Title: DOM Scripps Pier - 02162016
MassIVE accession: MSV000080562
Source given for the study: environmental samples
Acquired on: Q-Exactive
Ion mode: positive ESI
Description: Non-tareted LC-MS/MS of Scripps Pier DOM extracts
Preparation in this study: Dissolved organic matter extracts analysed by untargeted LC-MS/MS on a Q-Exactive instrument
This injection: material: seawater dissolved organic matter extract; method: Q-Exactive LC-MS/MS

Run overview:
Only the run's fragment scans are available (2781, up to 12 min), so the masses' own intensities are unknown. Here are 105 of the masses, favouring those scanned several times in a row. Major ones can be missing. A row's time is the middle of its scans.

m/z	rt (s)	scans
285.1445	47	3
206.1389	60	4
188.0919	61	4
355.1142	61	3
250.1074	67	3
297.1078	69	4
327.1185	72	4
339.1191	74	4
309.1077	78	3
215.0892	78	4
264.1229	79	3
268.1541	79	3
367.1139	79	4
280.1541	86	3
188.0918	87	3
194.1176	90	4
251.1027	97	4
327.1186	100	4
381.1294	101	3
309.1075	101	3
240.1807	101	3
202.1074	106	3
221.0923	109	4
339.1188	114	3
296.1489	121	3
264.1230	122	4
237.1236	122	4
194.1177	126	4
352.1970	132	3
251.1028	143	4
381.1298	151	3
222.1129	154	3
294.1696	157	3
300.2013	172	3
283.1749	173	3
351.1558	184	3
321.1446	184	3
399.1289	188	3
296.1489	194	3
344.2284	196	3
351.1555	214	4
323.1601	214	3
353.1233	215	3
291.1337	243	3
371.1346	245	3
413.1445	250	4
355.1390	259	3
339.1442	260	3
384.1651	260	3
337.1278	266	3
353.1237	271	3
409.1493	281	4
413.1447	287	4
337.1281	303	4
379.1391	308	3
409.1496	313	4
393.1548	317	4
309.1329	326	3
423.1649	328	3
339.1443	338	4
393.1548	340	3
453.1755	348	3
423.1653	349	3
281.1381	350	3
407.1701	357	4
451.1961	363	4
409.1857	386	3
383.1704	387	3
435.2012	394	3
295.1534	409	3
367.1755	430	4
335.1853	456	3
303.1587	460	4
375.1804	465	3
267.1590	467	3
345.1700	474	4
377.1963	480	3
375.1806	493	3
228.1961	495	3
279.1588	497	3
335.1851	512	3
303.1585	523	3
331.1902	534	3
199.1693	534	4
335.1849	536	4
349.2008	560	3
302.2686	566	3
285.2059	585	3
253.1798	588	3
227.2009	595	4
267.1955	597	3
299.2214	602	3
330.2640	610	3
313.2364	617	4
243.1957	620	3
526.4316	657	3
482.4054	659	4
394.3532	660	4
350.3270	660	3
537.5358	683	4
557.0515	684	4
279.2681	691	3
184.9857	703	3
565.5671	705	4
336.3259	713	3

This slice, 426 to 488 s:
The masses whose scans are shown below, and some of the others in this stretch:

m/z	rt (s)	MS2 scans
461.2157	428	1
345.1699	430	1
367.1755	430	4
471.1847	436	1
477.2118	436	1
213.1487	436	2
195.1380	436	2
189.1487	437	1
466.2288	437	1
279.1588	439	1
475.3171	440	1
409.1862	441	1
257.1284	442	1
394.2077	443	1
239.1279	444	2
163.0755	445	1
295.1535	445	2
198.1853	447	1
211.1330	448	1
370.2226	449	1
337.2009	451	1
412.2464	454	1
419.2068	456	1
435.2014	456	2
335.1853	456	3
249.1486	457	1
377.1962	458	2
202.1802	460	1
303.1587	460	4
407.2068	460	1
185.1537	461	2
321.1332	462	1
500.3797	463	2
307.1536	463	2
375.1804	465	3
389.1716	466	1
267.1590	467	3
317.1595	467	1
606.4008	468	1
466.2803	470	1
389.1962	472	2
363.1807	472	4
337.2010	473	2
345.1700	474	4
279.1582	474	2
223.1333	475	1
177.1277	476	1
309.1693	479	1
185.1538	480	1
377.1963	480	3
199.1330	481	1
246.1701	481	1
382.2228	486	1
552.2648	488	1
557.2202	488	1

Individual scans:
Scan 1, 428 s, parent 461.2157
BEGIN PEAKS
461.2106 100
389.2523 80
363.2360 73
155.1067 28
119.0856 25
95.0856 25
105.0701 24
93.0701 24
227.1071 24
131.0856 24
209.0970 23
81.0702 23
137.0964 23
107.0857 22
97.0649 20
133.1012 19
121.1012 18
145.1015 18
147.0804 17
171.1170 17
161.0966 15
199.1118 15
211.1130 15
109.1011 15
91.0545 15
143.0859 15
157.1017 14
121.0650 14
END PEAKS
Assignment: Low-mass fragments fit 171.1170 C13H15+, 157.1017 C12H13+, 155.1067 C9H15O2+, 145.1015 C11H13+, 143.0859 C11H11+, 137.0964 C9H13O+, 133.1012 C10H13+, 131.0856 C10H11+, 121.1012 C9H13+, 121.0650 C8H9O+, 119.0856 C9H11+, 109.1011 C8H13+, 107.0857 C8H11+, 105.0701 C8H9+, 97.0649 C6H9O+, 95.0856 C7H11+, 93.0701 C7H9+, 91.0545 C7H7+, 81.0702 C6H9+.

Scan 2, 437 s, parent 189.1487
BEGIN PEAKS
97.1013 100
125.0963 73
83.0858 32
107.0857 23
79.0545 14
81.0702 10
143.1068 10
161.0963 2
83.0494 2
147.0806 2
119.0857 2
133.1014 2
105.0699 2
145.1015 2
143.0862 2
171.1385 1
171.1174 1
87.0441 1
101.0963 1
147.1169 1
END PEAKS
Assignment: C10H21O3+; most likely C10H20O3 as [M+H]+. No structure assigned. Estimated probability 0.99. Class: Fatty Acyls.
Peak assignments:
  79.0545 = C6H7+
  81.0702 = C6H9+
  83.0858 = C6H11+
  97.1013 = C7H13+ loss of C3H8O3
  107.0857 = C8H11+
  125.0963 = C8H13O+
  143.1068 = C8H15O2+ loss of C2H6O

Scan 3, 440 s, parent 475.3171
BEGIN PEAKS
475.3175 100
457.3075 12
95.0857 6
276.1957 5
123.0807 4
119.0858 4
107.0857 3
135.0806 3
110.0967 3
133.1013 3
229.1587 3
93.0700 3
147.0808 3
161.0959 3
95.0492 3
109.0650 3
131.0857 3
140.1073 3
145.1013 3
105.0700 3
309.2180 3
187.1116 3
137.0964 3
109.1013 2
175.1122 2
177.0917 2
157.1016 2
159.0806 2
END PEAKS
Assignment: Composition C27H43N2O5+; not identified further. Estimated probability 0.96.
Peak assignments:
  93.0700 = C7H9+
  95.0492 = C6H7O+
  95.0857 = C7H11+
  105.0700 = C8H9+
  107.0857 = C8H11+
  109.0650 = C7H9O+
  109.1013 = C8H13+
  110.0967 = C7H12N+
  119.0858 = C9H11+
  123.0807 = C8H11O+
  131.0857 = C10H11+
  133.1013 = C10H13+
  135.0806 = C9H11O+
  137.0964 = C9H13O+
  140.1073 = C8H14NO+
  145.1013 = C11H13+
  147.0808 = C10H11O+
  157.1016 = C12H13+
  159.0806 = C11H11O+
  161.0959 = C11H13O+
  175.1122 = C12H15O+
  177.0917 = C11H13O2+
  187.1116 = C13H15O+
  229.1587 = C16H21O+
  276.1957 = C17H26NO2+
  309.2180 = C17H29N2O3+
  457.3075 = C27H41N2O4+ loss of H2O
  475.3175 = precursor

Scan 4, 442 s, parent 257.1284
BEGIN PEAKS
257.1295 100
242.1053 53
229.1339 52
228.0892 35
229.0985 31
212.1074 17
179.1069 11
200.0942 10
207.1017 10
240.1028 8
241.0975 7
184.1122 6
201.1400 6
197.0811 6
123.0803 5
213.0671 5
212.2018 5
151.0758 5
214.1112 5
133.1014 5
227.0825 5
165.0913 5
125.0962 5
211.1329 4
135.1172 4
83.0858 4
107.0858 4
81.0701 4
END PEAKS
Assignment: Composition C15H17N2O2+; not identified further. Estimated probability 1.00.
Peak assignments:
  81.0701 = C6H9+
  83.0858 = C6H11+
  107.0858 = C8H11+
  123.0803 = C8H11O+
  125.0962 = C8H13O+
  133.1014 = C10H13+
  151.0758 = C9H11O2+
  165.0913 = C10H13O2+ loss of C5H4N2
  179.1069 = C11H15O2+ loss of C4H2N2
  184.1122 = C13H14N+ loss of C2H3NO2
  200.0942 = C12H12N2O+•
  212.1074 = C14H14NO+ loss of CH3NO
  213.0671 = C12H9N2O2+ loss of C3H8
  227.0825 = C13H11N2O2+ loss of C2H6
  228.0892 = C13H12N2O2+•
  229.1339 = C14H17N2O+ loss of CO
  240.1028 = C15H14NO2+ loss of NH3
  241.0975 = C14H13N2O2+ loss of CH4
  242.1053 = C14H14N2O2+•
  257.1295 = precursor

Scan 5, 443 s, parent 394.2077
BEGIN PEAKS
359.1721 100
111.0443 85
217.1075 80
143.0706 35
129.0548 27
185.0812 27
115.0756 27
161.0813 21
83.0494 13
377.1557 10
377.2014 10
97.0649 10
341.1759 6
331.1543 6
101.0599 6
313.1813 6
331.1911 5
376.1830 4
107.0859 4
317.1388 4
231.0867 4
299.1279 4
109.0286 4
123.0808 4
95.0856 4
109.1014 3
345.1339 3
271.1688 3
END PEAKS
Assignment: C17H32NO9+; most likely C17H28O9 as [M+NH4]+. No structure assigned. Estimated probability 0.99.
Peak assignments:
  83.0494 = C5H7O+
  97.0649 = C6H9O+
  101.0599 = C5H9O2+
  107.0859 = C8H11+
  111.0443 = C6H7O2+
  115.0756 = C6H11O2+
  129.0548 = C6H9O3+
  143.0706 = C7H11O3+
  161.0813 = C7H13O4+
  185.0812 = C9H13O4+
  217.1075 = C10H17O5+

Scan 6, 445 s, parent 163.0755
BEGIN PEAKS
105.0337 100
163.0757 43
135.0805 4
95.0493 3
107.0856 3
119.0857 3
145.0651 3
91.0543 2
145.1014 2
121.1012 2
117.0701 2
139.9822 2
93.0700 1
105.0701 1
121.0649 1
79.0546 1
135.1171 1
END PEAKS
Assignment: Composition C10H11O2+; not identified further. Estimated probability 1.00.
Peak assignments:
  105.0337 = C7H5O+ loss of C3H6O
  163.0757 = precursor

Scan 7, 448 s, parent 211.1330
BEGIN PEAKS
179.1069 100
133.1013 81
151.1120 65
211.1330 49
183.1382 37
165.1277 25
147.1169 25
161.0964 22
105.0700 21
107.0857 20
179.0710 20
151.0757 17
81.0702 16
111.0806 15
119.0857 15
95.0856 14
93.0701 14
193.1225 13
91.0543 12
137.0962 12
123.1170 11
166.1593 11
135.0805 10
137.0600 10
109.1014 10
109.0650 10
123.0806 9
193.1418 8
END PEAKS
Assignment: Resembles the [M+H]+ spectrum of Methyl jasmonate (CCC=CCC1C(=O)CCC1CC(=O)OC, m/z 225.1485); the precursor differs by -CH2. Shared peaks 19, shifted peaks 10. So [M+H]+ of C12H18O3. Probably one CH2 fewer (demethylated form or lower homolog); the site is not known. The scaffold is a hypothesis.
Peak assignments:
  81.0702 = C6H9+
  91.0543 = C7H7+
  93.0701 = C7H9+
  95.0856 = C7H11+
  105.0700 = C8H9+
  107.0857 = C8H11+
  109.0650 = C7H9O+
  109.1014 = C8H13+
  111.0806 = C7H11O+
  119.0857 = C9H11+ loss of C3H8O3
  123.0806 = C8H11O+ loss of C4H8O2
  123.1170 = C9H15+ loss of C3H4O3
  133.1013 = C10H13+ loss of C2H6O3
  135.0805 = C9H11O+ loss of C3H8O2
  137.0600 = C8H9O2+ loss of C4H10O
  137.0962 = C9H13O+ loss of C3H6O2
  147.1169 = C11H15+ loss of CH2O2 + H2O
  151.0757 = C9H11O2+ loss of C3H8O
  151.1120 = C10H15O+ loss of C2H4O2
  161.0964 = C11H13O+
  165.1277 = C11H17O+ loss of CH2O2
  179.1069 = C11H15O2+ loss of CH4O
  193.1225 = C12H17O2+ loss of H2O
  211.1330 = precursor

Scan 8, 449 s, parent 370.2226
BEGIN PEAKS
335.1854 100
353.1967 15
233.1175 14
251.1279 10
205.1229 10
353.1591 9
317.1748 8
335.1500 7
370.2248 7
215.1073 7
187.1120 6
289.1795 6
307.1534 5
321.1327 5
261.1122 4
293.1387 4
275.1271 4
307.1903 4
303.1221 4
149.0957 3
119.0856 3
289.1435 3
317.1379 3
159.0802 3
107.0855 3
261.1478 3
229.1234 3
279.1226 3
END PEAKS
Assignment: C19H32NO6+; most likely C19H28O6 as [M+NH4]+. No structure assigned. Estimated probability 0.98.
Peak assignments:
  187.1120 = C13H15O+
  205.1229 = C13H17O2+
  251.1279 = C14H19O4+
  289.1795 = C18H25O3+
  293.1387 = C16H21O5+
  307.1534 = C17H23O5+
  307.1903 = C18H27O4+ loss of CH5NO2
  317.1748 = C19H25O4+ loss of 2 H2O + NH3
  335.1854 = C19H27O5+ loss of H2O + NH3
  353.1967 = C19H29O6+ loss of NH3
  370.2248 = precursor

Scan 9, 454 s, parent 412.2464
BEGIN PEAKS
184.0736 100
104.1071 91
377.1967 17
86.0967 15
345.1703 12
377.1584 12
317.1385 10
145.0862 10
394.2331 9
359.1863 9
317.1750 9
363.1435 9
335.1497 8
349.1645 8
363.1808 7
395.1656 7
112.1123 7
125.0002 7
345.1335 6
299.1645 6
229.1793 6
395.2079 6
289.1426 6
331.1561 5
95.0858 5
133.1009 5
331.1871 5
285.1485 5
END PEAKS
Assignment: lysophosphatidylcholine; LPC 10:0; C18H38NO7P; [M+H]+. The spectrum gives chain length, not branching or attachment site.
Peak assignments:
  86.0967 = C5H12N+
  95.0858 = C7H11+
  104.1071 = C5H14NO+
  112.1123 = C7H14N+
  125.0002 = C2H6O4P+
  133.1009 = C10H13+
  145.0862 = C7H13O3+
  184.0736 = C5H15NO4P+
  229.1793 = C13H25O3+

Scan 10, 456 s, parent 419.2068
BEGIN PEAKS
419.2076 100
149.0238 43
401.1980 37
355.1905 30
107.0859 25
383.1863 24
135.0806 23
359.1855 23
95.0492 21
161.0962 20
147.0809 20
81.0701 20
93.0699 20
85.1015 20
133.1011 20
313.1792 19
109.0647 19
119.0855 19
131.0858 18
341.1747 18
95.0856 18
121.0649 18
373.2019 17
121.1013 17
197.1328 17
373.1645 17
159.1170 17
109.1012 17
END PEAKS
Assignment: Composition C23H31O7+; not identified further. Estimated probability 0.99.
Peak assignments:
  81.0701 = C6H9+
  85.1015 = C6H13+
  93.0699 = C7H9+
  95.0492 = C6H7O+
  95.0856 = C7H11+
  107.0859 = C8H11+
  109.0647 = C7H9O+
  109.1012 = C8H13+
  119.0855 = C9H11+
  121.0649 = C8H9O+
  121.1013 = C9H13+
  131.0858 = C10H11+
  133.1011 = C10H13+
  135.0806 = C9H11O+
  147.0809 = C10H11O+
  149.0238 = C8H5O3+
  159.1170 = C12H15+
  161.0962 = C11H13O+
  197.1328 = C15H17+
  313.1792 = C20H25O3+
  341.1747 = C21H25O4+ loss of C2H6O3
  355.1905 = C22H27O4+ loss of CH2O2 + H2O
  359.1855 = C21H27O5+ loss of C2H4O2
  373.1645 = C21H25O6+ loss of C2H6O
  373.2019 = C22H29O5+ loss of CH2O2
  383.1863 = C23H27O5+ loss of 2 H2O
  419.2076 = precursor

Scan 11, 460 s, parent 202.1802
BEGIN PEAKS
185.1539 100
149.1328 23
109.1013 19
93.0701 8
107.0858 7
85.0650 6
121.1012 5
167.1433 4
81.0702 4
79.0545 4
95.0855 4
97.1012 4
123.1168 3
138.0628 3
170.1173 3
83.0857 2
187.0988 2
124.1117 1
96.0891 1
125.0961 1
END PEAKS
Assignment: Composition C11H24NO2+; not identified further. Estimated probability 1.00.
Peak assignments:
  81.0702 = C6H9+
  85.0650 = C5H9O+
  93.0701 = C7H9+
  107.0858 = C8H11+
  109.1013 = C8H13+
  121.1012 = C9H13+
  149.1328 = C11H17+ loss of 2 H2O + NH3
  167.1433 = C11H19O+ loss of H2O + NH3
  185.1539 = C11H21O2+ loss of NH3

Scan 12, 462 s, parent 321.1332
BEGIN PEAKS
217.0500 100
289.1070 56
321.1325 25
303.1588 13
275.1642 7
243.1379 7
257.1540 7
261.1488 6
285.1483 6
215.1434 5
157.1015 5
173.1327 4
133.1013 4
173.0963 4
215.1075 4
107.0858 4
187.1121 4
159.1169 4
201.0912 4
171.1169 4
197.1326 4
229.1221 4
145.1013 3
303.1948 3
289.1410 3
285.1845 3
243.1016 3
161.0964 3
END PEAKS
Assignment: C17H21O6+; most likely C17H20O6 as [M+H]+. No structure assigned. Estimated probability 0.96.
Peak assignments:
  107.0858 = C8H11+
  133.1013 = C10H13+
  157.1015 = C12H13+
  173.0963 = C12H13O+
  173.1327 = C13H17+
  187.1121 = C13H15O+
  215.1075 = C14H15O2+
  215.1434 = C15H19O+
  217.0500 = C12H9O4+
  243.1379 = C16H19O2+ loss of CH2O4
  289.1070 = C16H17O5+ loss of CH4O
  321.1325 = precursor

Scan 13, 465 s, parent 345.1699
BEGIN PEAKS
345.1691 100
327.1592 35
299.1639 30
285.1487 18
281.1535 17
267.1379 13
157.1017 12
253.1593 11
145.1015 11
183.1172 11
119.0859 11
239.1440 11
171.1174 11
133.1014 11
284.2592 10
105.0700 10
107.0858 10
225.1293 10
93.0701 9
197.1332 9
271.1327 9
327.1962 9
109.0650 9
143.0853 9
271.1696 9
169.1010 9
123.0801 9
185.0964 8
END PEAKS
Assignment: Composition C20H25O5+; not identified further. Estimated probability 1.00.
Peak assignments:
  93.0701 = C7H9+
  105.0700 = C8H9+
  107.0858 = C8H11+
  109.0650 = C7H9O+
  119.0859 = C9H11+
  123.0801 = C8H11O+
  133.1014 = C10H13+
  143.0853 = C11H11+
  145.1015 = C11H13+
  157.1017 = C12H13+
  169.1010 = C13H13+
  171.1174 = C13H15+
  183.1172 = C14H15+
  185.0964 = C13H13O+
  197.1332 = C15H17+
  239.1440 = C17H19O+
  253.1593 = C18H21O+ loss of C2H4O4
  267.1379 = C18H19O2+ loss of C2H6O3
  271.1327 = C17H19O3+ loss of C3H6O2
  271.1696 = C18H23O2+ loss of C2H2O3
  281.1535 = C19H21O2+ loss of CH2O2 + H2O
  285.1487 = C18H21O3+ loss of C2H4O2
  299.1639 = C19H23O3+ loss of CH2O2
  327.1592 = C20H23O4+ loss of H2O
  345.1691 = precursor

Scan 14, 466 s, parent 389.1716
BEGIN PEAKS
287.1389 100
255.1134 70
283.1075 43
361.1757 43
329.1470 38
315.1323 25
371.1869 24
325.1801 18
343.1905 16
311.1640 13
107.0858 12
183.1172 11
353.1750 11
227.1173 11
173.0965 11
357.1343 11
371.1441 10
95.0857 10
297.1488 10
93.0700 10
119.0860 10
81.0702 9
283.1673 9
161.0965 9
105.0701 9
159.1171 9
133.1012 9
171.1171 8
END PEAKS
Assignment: C20H25N2O6+; most likely C20H24N2O6 as [M+H]+. No structure assigned. Estimated probability 0.85.
Peak assignments:
  81.0702 = C6H9+
  93.0700 = C7H9+
  95.0857 = C7H11+
  105.0701 = C8H9+
  107.0858 = C8H11+
  119.0860 = C9H11+
  133.1012 = C10H13+
  159.1171 = C12H15+
  161.0965 = C11H13O+
  171.1171 = C13H15+
  173.0965 = C12H13O+
  183.1172 = C14H15+
  227.1173 = C14H15N2O+
  255.1134 = C15H15N2O2+
  283.1075 = C16H15N2O3+
  287.1389 = C16H19N2O3+
  297.1488 = C19H21O3+ loss of CH4N2O3
  361.1757 = C19H25N2O5+ loss of CO

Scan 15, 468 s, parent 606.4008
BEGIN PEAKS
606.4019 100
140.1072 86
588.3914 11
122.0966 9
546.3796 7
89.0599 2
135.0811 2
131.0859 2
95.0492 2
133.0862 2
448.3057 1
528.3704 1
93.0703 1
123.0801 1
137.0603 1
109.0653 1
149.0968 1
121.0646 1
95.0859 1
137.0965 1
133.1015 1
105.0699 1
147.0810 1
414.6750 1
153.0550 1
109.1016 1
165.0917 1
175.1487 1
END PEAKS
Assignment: Composition C34H56NO8+; not identified further. Estimated probability 0.96.
Peak assignments:
  122.0966 = C8H12N+
  140.1072 = C8H14NO+
  546.3796 = C32H52NO6+ loss of C2H4O2
  588.3914 = C34H54NO7+ loss of H2O
  606.4019 = precursor

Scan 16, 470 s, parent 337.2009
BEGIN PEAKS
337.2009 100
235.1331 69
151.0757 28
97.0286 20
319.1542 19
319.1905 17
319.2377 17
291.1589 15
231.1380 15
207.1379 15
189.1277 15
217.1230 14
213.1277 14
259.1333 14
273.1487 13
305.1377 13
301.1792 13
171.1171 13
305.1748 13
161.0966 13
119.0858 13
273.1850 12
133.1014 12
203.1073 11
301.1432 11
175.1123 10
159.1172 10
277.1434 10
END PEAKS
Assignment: Composition C19H29O5+; not identified further. Estimated probability 1.00.
Peak assignments:
  97.0286 = C5H5O2+
  119.0858 = C9H11+
  133.1014 = C10H13+
  151.0757 = C9H11O2+
  159.1172 = C12H15+
  161.0966 = C11H13O+
  171.1171 = C13H15+
  175.1123 = C12H15O+
  189.1277 = C13H17O+
  203.1073 = C13H15O2+
  207.1379 = C13H19O2+
  217.1230 = C14H17O2+
  231.1380 = C15H19O2+
  235.1331 = C14H19O3+
  259.1333 = C16H19O3+
  273.1487 = C17H21O3+
  273.1850 = C18H25O2+ loss of CH2O2 + H2O
  277.1434 = C16H21O4+ loss of C3H8O
  291.1589 = C17H23O4+ loss of C2H6O
  301.1792 = C19H25O3+ loss of 2 H2O
  305.1748 = C18H25O4+ loss of CH4O
  319.1905 = C19H27O4+ loss of H2O
  337.2009 = precursor

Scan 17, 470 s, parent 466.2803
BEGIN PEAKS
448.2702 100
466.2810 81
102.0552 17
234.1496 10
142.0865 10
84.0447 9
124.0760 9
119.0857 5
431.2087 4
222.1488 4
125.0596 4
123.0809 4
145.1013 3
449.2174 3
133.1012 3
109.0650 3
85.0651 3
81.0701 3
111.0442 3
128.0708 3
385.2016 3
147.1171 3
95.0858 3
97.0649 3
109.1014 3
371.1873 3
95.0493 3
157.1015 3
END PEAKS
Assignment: Composition C25H40NO7+; not identified further. Estimated probability 1.00.
Peak assignments:
  84.0447 = C4H6NO+
  102.0552 = C4H8NO2+
  119.0857 = C9H11+
  124.0760 = C7H10NO+
  125.0596 = C7H9O2+
  142.0865 = C7H12NO2+
  222.1488 = C13H20NO2+
  234.1496 = C14H20NO2+
  448.2702 = C25H38NO6+ loss of H2O
  466.2810 = precursor

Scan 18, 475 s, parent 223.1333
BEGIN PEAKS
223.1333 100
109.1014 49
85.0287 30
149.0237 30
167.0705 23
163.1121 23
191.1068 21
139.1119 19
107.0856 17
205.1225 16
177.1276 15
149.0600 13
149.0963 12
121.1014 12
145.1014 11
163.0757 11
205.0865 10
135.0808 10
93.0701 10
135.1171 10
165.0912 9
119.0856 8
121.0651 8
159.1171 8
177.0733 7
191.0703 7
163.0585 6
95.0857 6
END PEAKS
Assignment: Composition C13H19O3+; not identified further. Estimated probability 1.00.
Peak assignments:
  85.0287 = C4H5O2+
  93.0701 = C7H9+
  95.0857 = C7H11+
  107.0856 = C8H11+
  109.1014 = C8H13+
  119.0856 = C9H11+
  121.0651 = C8H9O+
  121.1014 = C9H13+
  135.0808 = C9H11O+ loss of C4H8O2
  135.1171 = C10H15+ loss of C3H4O3
  139.1119 = C9H15O+ loss of C4H4O2
  145.1014 = C11H13+ loss of C2H6O3
  149.0600 = C9H9O2+ loss of C4H10O
  149.0963 = C10H13O+ loss of C3H6O2
  159.1171 = C12H15+ loss of CH2O2 + H2O
  163.0757 = C10H11O2+ loss of C3H8O
  163.1121 = C11H15O+ loss of C2H4O2
  165.0912 = C10H13O2+ loss of C3H6O
  167.0705 = C9H11O3+ loss of C4H8
  177.1276 = C12H17O+ loss of CH2O2
  191.1068 = C12H15O2+ loss of CH4O
  205.1225 = C13H17O2+ loss of H2O
  223.1333 = precursor

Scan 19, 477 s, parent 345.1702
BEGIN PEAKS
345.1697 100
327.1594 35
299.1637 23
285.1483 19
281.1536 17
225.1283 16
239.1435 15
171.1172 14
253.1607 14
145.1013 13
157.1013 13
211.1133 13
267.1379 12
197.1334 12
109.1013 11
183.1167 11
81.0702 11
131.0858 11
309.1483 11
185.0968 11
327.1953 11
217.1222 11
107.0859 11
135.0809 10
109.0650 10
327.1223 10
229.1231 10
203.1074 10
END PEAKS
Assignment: Composition C20H25O5+; not identified further. Estimated probability 1.00.
Peak assignments:
  81.0702 = C6H9+
  107.0859 = C8H11+
  109.0650 = C7H9O+
  109.1013 = C8H13+
  131.0858 = C10H11+
  135.0809 = C9H11O+
  145.1013 = C11H13+
  157.1013 = C12H13+
  171.1172 = C13H15+
  183.1167 = C14H15+
  185.0968 = C13H13O+
  197.1334 = C15H17+
  203.1074 = C13H15O2+
  217.1222 = C14H17O2+
  225.1283 = C16H17O+
  229.1231 = C15H17O2+
  239.1435 = C17H19O+
  267.1379 = C18H19O2+ loss of C2H6O3
  281.1536 = C19H21O2+ loss of CH2O2 + H2O
  285.1483 = C18H21O3+ loss of C2H4O2
  299.1637 = C19H23O3+ loss of CH2O2
  309.1483 = C20H21O3+ loss of 2 H2O
  327.1594 = C20H23O4+ loss of H2O
  345.1697 = precursor

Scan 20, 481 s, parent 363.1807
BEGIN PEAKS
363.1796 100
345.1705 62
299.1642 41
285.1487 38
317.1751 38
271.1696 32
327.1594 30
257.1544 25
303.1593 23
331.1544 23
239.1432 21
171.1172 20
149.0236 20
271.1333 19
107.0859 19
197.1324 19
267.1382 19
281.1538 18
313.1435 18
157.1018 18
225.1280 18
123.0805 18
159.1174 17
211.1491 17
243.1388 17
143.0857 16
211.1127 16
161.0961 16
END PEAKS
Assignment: Composition C20H27O6+; not identified further. Estimated probability 1.00.
Peak assignments:
  107.0859 = C8H11+
  123.0805 = C8H11O+
  143.0857 = C11H11+
  149.0236 = C8H5O3+
  157.1018 = C12H13+
  159.1174 = C12H15+
  161.0961 = C11H13O+
  171.1172 = C13H15+
  197.1324 = C15H17+
  211.1127 = C15H15O+
  211.1491 = C16H19+
  225.1280 = C16H17O+
  239.1432 = C17H19O+
  243.1388 = C16H19O2+
  257.1544 = C17H21O2+
  267.1382 = C18H19O2+
  271.1333 = C17H19O3+ loss of C3H8O3
  271.1696 = C18H23O2+ loss of C2H4O4
  281.1538 = C19H21O2+
  285.1487 = C18H21O3+ loss of C2H6O3
  299.1642 = C19H23O3+ loss of CH2O2 + H2O
  303.1593 = C18H23O4+ loss of C2H4O2
  313.1435 = C19H21O4+
  317.1751 = C19H25O4+ loss of CH2O2
  327.1594 = C20H23O4+ loss of 2 H2O
  331.1544 = C19H23O5+ loss of CH4O
  345.1705 = C20H25O5+ loss of H2O
  363.1796 = precursor

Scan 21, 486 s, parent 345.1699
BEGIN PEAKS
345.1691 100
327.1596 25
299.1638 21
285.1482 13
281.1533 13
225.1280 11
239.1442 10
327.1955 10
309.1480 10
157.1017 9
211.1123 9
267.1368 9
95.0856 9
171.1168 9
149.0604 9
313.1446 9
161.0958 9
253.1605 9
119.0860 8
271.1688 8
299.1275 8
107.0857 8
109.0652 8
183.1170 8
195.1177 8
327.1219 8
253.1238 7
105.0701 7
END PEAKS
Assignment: Composition C20H25O5+; not identified further. Estimated probability 1.00.
Peak assignments:
  95.0856 = C7H11+
  105.0701 = C8H9+
  107.0857 = C8H11+
  109.0652 = C7H9O+
  119.0860 = C9H11+
  149.0604 = C9H9O2+
  157.1017 = C12H13+
  161.0958 = C11H13O+
  171.1168 = C13H15+
  183.1170 = C14H15+
  195.1177 = C15H15+
  211.1123 = C15H15O+
  225.1280 = C16H17O+
  239.1442 = C17H19O+
  271.1688 = C18H23O2+ loss of C2H2O3
  281.1533 = C19H21O2+ loss of CH2O2 + H2O
  285.1482 = C18H21O3+ loss of C2H4O2
  299.1275 = C18H19O4+ loss of C2H6O
  299.1638 = C19H23O3+ loss of CH2O2
  309.1480 = C20H21O3+ loss of 2 H2O
  313.1446 = C19H21O4+ loss of CH4O
  327.1596 = C20H23O4+ loss of H2O
  345.1691 = precursor

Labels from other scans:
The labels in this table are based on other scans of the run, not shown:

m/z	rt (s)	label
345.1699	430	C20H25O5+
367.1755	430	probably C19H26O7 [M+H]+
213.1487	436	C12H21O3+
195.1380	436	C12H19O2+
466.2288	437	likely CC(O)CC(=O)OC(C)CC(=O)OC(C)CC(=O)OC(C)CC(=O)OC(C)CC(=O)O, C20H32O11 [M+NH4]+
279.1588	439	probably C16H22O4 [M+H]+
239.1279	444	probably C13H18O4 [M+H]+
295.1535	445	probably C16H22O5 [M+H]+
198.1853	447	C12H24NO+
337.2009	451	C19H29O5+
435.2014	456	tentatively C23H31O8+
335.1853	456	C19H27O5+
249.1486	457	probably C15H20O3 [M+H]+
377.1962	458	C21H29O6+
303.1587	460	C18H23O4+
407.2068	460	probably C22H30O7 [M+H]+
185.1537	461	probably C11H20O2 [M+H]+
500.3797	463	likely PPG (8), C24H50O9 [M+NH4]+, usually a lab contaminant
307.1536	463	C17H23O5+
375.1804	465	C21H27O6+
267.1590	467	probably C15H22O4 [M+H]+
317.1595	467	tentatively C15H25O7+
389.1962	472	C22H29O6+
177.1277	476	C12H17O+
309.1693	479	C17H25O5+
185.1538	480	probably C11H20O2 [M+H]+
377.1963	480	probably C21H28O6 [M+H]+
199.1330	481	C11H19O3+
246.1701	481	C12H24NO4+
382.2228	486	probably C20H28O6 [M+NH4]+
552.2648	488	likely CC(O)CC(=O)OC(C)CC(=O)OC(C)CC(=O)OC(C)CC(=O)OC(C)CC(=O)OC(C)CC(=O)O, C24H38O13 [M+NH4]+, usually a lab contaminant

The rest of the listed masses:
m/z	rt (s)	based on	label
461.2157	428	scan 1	not assigned
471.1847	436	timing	probably [M+Na]+ of the molecule that gives 466.2288 (C20H32O11)
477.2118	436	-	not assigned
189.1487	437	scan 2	probably C10H20O3 [M+H]+
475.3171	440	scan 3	C27H43N2O5+
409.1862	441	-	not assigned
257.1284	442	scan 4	C15H17N2O2+
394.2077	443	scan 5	probably C17H28O9 [M+NH4]+
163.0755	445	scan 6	C10H11O2+
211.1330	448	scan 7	probably C12H18O3 [M+H]+
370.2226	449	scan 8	probably C19H28O6 [M+NH4]+
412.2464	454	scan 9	LPC 10:0, C18H38NO7P [M+H]+
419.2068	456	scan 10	C23H31O7+
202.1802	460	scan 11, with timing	probably [M+NH4]+ of the molecule that gives 185.1537 (C11H20O2)
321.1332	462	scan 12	probably C17H20O6 [M+H]+
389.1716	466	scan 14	probably C20H24N2O6 [M+H]+
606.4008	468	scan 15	C34H56NO8+
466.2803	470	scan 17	C25H40NO7+
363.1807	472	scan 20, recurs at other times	C20H27O6+ (perhaps background, or a peak's tail)
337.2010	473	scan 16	C19H29O5+
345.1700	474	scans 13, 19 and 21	C20H25O5+
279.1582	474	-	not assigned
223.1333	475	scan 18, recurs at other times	C13H19O3+ (perhaps background, or a peak's tail)
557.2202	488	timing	probably [M+Na]+ of the molecule that gives 552.2648 (C24H38O13), usually a lab contaminant

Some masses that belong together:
- At 437 s, 2 masses probably come from one molecule, likely CC(O)CC(=O)OC(C)CC(=O)OC(C)CC(=O)OC(C)CC(=O)OC(C)CC(=O)O (C20H32O11): 466.2288 [M+NH4]+ and 471.1847 [M+Na]+.
- At 461 s, 2 masses probably come from one molecule, C11H20O2: 185.1537 [M+H]+ and 202.1802 [M+NH4]+.
- At 488 s, 2 masses probably come from one molecule, likely CC(O)CC(=O)OC(C)CC(=O)OC(C)CC(=O)OC(C)CC(=O)OC(C)CC(=O)OC(C)CC(=O)O (C24H38O13), usually a lab contaminant: 552.2648 [M+NH4]+ and 557.2202 [M+Na]+.